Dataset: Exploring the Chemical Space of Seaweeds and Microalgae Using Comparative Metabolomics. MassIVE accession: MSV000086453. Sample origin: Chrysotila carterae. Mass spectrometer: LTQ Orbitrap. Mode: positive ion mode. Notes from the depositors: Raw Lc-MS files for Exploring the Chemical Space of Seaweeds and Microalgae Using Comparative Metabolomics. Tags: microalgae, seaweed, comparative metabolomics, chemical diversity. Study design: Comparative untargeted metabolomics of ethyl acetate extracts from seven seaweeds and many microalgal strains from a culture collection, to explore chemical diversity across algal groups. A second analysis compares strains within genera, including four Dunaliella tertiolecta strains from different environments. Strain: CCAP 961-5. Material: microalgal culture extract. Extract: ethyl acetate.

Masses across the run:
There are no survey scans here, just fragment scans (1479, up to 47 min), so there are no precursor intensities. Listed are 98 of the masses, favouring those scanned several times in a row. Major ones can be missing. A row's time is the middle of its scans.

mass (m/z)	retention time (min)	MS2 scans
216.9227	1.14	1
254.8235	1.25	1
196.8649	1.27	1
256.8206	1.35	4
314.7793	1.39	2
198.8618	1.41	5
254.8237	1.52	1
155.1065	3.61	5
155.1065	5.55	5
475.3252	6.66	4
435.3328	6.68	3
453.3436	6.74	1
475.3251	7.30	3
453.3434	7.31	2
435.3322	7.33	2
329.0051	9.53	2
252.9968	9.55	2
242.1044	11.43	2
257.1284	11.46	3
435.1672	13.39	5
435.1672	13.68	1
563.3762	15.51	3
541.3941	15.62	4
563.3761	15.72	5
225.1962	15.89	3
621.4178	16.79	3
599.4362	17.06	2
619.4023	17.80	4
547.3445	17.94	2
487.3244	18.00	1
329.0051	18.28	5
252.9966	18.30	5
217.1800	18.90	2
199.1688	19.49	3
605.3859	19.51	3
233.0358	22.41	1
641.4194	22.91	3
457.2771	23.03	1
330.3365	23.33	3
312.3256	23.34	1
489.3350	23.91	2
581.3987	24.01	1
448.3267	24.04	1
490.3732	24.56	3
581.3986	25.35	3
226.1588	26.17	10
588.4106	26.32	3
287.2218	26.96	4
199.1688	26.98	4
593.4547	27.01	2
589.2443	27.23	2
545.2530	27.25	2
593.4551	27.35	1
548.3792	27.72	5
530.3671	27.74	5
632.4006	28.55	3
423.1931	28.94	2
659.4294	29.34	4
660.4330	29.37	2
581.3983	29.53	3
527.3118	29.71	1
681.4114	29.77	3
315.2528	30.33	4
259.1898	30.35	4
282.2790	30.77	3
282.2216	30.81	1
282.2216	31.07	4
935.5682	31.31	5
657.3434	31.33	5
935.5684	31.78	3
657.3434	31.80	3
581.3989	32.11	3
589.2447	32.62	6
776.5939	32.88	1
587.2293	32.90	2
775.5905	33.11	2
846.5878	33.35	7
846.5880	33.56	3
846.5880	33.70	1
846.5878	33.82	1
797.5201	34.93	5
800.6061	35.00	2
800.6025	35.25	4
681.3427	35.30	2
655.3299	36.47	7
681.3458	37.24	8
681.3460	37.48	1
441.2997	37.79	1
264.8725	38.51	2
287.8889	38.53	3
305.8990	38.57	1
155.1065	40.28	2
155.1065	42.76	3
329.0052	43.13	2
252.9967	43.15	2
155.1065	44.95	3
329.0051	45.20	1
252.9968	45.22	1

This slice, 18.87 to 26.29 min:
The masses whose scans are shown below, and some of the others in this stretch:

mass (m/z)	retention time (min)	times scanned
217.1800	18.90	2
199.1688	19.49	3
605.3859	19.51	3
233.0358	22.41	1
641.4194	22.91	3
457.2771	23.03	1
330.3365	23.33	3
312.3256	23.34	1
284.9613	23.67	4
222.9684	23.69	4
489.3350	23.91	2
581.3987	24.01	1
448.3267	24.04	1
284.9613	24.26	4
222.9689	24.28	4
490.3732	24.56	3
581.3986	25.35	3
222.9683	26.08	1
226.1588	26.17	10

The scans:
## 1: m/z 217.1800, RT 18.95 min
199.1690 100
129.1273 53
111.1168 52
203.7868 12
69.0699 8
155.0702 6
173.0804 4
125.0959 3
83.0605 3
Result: C12H25O3+; most likely C12H24O3 as [M+H]+. No structure assigned.
Peaks:
- 69.0699 = C5H9+
- 111.1168 = C8H15+
- 129.1273 = C8H17O+
- 199.1690 = C12H23O2+
Possible structures for C12H24O3 [M+H]+ (probability):
- CC(C)C(=O)OCC(C)(C)C(O)C(C)C 0.10
- 3-hydroxy-2,4,4-trimethylpentyl 2-methylpropanoate, CC(C)C(=O)OCC(C)C(O)C(C)(C)C 0.03
- other 0.87

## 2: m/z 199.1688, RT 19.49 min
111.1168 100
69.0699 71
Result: Composition C12H23O2+; not identified further.
Peaks:
- 69.0699 = C5H9+
- 111.1168 = C8H15+
Possible structures for C12H24O3 [M+H-H2O]+ (probability):
- CC(C)C(=O)OCC(C)(C)C(O)C(C)C 0.10
- other 0.90

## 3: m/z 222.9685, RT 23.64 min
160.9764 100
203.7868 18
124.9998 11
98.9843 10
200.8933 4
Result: Composition C4H10Cl2O4P+; not identified further. May be an in-source fragment.

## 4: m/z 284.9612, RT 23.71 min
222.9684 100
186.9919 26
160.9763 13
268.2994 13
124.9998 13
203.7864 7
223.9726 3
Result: Tris(2-chloroethyl) phosphate, C6H12Cl3O4P, [M+H]+, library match (level 2). SMILES O=P(OCCCl)(OCCCl)OCCCl. Class: Organic acids and derivatives / Organic phosphoric acids and derivatives.

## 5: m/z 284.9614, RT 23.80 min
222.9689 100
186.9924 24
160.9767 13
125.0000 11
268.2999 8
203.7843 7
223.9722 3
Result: Level 2: Tris(2-chloroethyl) phosphate | C6H12Cl3O4P | [M+H]+ | C(CCl)OP(=O)(OCCCl)OCCCl. (Organic phosphoric acids and derivatives)

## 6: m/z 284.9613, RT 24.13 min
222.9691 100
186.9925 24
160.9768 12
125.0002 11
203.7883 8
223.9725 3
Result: [M+H]+, C6H12Cl3O4P, O=P(OCCCl)(OCCCl)OCCCl, Tris(2-chloroethyl) phosphate [level 2] Isomers are not excluded. Class: Organic acids and derivatives > Organic phosphoric acids and derivatives.

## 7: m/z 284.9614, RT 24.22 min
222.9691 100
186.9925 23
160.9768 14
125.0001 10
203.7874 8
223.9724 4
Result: [M+H]+ of Tris(2-chloroethyl) phosphate (C6H12Cl3O4P); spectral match. O=P(OCCCl)(OCCCl)OCCCl. (Organic acids and derivatives / Organic phosphoric acids and derivatives)

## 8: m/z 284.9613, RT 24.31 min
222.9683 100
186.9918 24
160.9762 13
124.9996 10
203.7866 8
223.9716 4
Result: Level 2: Tris(2-chloroethyl) phosphate | C6H12Cl3O4P | [M+H]+ | O=P(OCCCl)(OCCCl)OCCCl. (Organic acids and derivatives > Organic phosphoric acids and derivatives)

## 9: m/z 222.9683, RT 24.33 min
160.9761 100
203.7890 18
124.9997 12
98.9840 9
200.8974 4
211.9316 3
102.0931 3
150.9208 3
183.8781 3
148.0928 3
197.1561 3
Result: Composition C4H10Cl2O4P+; not identified further. May be an in-source fragment.

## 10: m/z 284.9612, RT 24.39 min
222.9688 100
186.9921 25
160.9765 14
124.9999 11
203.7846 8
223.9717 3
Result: C6H12Cl3O4P, seen as [M+H]+. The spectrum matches Tris(2-chloroethyl) phosphate, O(CCCl)P(=O)(OCCCl)OCCCl (MSI level 2). Isomers are not excluded. (Organic acids and derivatives > Organic phosphoric acids and derivatives)

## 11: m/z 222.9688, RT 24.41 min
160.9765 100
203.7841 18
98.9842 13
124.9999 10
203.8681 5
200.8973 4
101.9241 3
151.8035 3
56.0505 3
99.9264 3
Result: Composition C4H10Cl2O4P+; not identified further. May be an in-source fragment.

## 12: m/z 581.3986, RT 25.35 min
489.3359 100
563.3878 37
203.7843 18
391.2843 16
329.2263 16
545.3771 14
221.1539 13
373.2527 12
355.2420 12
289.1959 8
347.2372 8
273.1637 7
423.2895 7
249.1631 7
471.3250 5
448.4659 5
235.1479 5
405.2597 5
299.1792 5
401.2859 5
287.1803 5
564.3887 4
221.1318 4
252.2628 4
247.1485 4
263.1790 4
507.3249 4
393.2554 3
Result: Formula C40H52O3 ([M+H]+), rings plus double bonds: 15. No structure assigned.
Peaks:
- 221.1318 = C17H17+
- 221.1539 = C14H21O2+
- 235.1479 = C18H19+
- 247.1485 = C19H19+
- 249.1631 = C19H21+
- 273.1637 = C21H21+
- 287.1803 = C22H23+
- 289.1959 = C22H25+
- 299.1792 = C23H23+
- 329.2263 = C25H29+
- 347.2372 = C25H31O+
- 355.2420 = C27H31+
- 373.2527 = C27H33O+
- 423.2895 = C28H39O3+
- 471.3250 = C33H43O2+
- 489.3359 = C33H45O3+
- 545.3771 = C40H49O+
- 563.3878 = C40H51O2+

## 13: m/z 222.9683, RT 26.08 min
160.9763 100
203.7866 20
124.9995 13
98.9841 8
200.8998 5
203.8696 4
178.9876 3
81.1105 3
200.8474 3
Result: Composition C4H10Cl2O4P+; not identified further. May be an in-source fragment.

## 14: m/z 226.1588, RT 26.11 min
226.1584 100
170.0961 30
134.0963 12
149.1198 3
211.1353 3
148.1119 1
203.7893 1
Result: Composition C16H20N+; not identified further. Likely class: Benzene and substituted derivatives.
Peaks:
- 134.0963 = C9H12N+
- 149.1198 = C10H15N+•
- 170.0961 = C12H12N+
- 226.1584 = precursor

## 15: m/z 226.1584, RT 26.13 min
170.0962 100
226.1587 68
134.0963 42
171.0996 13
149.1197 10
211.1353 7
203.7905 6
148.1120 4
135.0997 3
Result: Composition C16H20N+; not identified further. Likely class: Benzene and substituted derivatives.
Peaks:
- 134.0963 = C9H12N+
- 170.0962 = C12H12N+
- 226.1587 = precursor

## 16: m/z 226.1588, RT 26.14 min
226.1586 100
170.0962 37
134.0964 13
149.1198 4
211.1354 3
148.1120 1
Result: Composition C16H20N+; not identified further. Likely class: Benzene and substituted derivatives.
Peaks:
- 134.0964 = C9H12N+
- 149.1198 = C10H15N+•
- 170.0962 = C12H12N+
- 226.1586 = precursor

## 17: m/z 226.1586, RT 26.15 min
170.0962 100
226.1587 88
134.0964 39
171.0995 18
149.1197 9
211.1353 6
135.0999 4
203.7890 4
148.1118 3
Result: Composition C16H20N+; not identified further. Likely class: Benzene and substituted derivatives.
Peaks:
- 134.0964 = C9H12N+
- 170.0962 = C12H12N+
- 226.1587 = precursor

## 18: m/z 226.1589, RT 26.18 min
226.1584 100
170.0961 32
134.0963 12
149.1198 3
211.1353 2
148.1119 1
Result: Composition C16H20N+; not identified further. Likely class: Benzene and substituted derivatives.
Peaks:
- 134.0963 = C9H12N+
- 149.1198 = C10H15N+•
- 170.0961 = C12H12N+
- 226.1584 = precursor

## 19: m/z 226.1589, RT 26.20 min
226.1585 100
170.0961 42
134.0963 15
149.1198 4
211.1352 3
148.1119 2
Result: Composition C16H20N+; not identified further. Likely class: Benzene and substituted derivatives.
Peaks:
- 134.0963 = C9H12N+
- 170.0961 = C12H12N+
- 226.1585 = precursor

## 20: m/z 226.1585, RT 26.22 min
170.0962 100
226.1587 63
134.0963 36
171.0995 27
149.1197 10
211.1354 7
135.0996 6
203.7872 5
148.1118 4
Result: Composition C16H20N+; not identified further. Likely class: Benzene and substituted derivatives.
Peaks:
- 134.0963 = C9H12N+
- 170.0962 = C12H12N+
- 226.1587 = precursor

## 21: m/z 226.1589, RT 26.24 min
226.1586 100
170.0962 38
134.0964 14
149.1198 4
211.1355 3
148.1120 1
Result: Composition C16H20N+; not identified further. Likely class: Benzene and substituted derivatives.
Peaks:
- 134.0964 = C9H12N+
- 149.1198 = C10H15N+•
- 170.0962 = C12H12N+
- 226.1586 = precursor

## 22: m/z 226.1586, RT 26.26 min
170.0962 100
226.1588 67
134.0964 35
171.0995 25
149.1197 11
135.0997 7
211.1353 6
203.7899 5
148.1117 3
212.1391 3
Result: Composition C16H20N+; not identified further. Likely class: Benzene and substituted derivatives.
Peaks:
- 134.0964 = C9H12N+
- 149.1197 = C10H15N+•
- 170.0962 = C12H12N+
- 226.1588 = precursor

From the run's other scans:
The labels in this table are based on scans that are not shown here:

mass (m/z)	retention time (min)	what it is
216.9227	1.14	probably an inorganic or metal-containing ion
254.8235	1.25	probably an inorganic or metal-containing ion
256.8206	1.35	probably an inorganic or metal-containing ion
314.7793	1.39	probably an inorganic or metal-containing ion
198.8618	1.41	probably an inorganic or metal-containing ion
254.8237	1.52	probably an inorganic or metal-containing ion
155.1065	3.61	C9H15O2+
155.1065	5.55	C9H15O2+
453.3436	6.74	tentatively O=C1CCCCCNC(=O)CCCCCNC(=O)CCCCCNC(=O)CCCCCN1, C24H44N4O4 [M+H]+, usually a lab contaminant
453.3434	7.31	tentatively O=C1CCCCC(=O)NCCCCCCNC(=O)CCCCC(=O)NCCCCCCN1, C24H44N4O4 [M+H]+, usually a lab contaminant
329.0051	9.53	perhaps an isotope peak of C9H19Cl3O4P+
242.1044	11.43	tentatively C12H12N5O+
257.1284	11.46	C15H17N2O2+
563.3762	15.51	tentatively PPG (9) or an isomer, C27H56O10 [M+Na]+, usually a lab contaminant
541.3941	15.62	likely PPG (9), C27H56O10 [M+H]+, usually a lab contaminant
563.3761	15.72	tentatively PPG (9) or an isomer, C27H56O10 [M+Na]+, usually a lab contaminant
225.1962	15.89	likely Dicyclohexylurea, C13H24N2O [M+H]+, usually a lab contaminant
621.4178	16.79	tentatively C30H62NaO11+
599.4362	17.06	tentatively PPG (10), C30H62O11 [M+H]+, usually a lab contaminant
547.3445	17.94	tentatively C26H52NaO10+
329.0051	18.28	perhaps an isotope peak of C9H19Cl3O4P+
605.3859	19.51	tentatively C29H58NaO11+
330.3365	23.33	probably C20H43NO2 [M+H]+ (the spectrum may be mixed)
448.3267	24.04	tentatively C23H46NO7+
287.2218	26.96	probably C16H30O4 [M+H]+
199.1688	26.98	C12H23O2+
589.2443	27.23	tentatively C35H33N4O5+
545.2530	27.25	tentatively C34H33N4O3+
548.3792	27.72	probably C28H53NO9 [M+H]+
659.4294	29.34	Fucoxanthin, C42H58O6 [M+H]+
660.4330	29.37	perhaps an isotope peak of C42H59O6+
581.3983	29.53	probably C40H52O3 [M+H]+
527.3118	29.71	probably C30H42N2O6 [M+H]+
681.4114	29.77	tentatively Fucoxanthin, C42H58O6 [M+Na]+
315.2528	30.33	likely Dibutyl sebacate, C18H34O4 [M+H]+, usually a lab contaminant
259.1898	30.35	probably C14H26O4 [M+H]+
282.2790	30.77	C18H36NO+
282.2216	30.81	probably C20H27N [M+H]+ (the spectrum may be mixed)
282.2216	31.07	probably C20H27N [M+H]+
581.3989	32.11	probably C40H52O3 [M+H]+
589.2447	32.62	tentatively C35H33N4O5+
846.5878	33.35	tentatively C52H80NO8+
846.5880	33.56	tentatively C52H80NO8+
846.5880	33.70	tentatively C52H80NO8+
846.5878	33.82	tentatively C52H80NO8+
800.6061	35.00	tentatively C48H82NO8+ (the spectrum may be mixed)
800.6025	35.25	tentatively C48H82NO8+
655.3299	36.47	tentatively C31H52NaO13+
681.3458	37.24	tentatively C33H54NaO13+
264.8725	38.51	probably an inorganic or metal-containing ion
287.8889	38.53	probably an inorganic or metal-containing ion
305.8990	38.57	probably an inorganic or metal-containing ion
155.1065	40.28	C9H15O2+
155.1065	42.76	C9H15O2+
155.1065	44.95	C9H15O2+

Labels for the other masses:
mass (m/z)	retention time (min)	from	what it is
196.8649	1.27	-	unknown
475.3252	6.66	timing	probably [M+Na]+ of the molecule that gives 453.3436 (tentatively O=C1CCCCCNC(=O)CCCCCNC(=O)CCCCCNC(=O)CCCCCN1), usually a lab contaminant
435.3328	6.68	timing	probably [M+H-H2O]+ of the molecule that gives 453.3436 (tentatively O=C1CCCCCNC(=O)CCCCCNC(=O)CCCCCNC(=O)CCCCCN1), usually a lab contaminant
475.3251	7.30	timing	probably [M+Na]+ of the molecule that gives 453.3434 (tentatively O=C1CCCCC(=O)NCCCCCCNC(=O)CCCCC(=O)NCCCCCCN1), usually a lab contaminant
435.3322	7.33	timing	probably [M+H-H2O]+ of the molecule that gives 453.3434 (tentatively O=C1CCCCC(=O)NCCCCCCNC(=O)CCCCC(=O)NCCCCCCN1), usually a lab contaminant
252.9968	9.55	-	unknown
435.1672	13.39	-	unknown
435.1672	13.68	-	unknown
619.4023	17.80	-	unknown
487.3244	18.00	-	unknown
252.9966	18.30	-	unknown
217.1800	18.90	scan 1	probably C12H24O3 [M+H]+
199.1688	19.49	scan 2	C12H23O2+
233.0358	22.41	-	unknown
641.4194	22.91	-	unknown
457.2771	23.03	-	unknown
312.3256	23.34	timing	probably [M+H-H2O]+ of the molecule that gives 330.3365 (C20H43NO2)
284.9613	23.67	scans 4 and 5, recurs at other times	putatively Tris(2-chloroethyl) phosphate, C6H12Cl3O4P [M+H]+, usually a lab contaminant (perhaps background, or a peak's tail)
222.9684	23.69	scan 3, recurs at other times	probably C4H10Cl2O4P+ (perhaps background, or a peak's tail)
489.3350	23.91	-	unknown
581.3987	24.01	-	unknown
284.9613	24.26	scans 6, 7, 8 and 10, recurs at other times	putatively Tris(2-chloroethyl) phosphate, C6H12Cl3O4P [M+H]+, usually a lab contaminant (perhaps background, or a peak's tail)
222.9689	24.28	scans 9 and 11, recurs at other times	probably C4H10Cl2O4P+ (perhaps background, or a peak's tail)
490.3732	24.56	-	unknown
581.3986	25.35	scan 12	probably C40H52O3 [M+H]+
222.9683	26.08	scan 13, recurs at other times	probably C4H10Cl2O4P+ (perhaps background, or a peak's tail)
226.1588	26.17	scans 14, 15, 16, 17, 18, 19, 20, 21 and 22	C16H20N+
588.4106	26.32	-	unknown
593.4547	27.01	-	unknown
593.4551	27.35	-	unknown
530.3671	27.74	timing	probably [M+H-H2O]+ of the molecule that gives 548.3792 (C28H53NO9)
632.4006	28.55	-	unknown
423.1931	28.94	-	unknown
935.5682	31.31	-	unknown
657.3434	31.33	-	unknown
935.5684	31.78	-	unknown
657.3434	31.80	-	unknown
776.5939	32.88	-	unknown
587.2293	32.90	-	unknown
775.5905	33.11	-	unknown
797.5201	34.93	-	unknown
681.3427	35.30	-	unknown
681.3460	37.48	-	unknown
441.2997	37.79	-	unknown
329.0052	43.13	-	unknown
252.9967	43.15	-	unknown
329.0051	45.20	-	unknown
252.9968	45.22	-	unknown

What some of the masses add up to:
- At 6.74 min, 3 masses probably come from one molecule, tentatively O=C1CCCCCNC(=O)CCCCCNC(=O)CCCCCNC(=O)CCCCCN1 (C24H44N4O4), usually a lab contaminant: 453.3436 [M+H]+, 475.3252 [M+Na]+ and 435.3328 [M+H-H2O]+.
- At 7.31 min, 3 masses probably come from one molecule, tentatively O=C1CCCCC(=O)NCCCCCCNC(=O)CCCCC(=O)NCCCCCCN1 (C24H44N4O4), usually a lab contaminant: 453.3434 [M+H]+, 475.3251 [M+Na]+ and 435.3322 [M+H-H2O]+.
- At 23.33 min, 2 masses probably come from one molecule, C20H43NO2: 330.3365 [M+H]+ and 312.3256 [M+H-H2O]+.
- At 27.72 min, 2 masses probably come from one molecule, C28H53NO9: 548.3792 [M+H]+ and 530.3671 [M+H-H2O]+.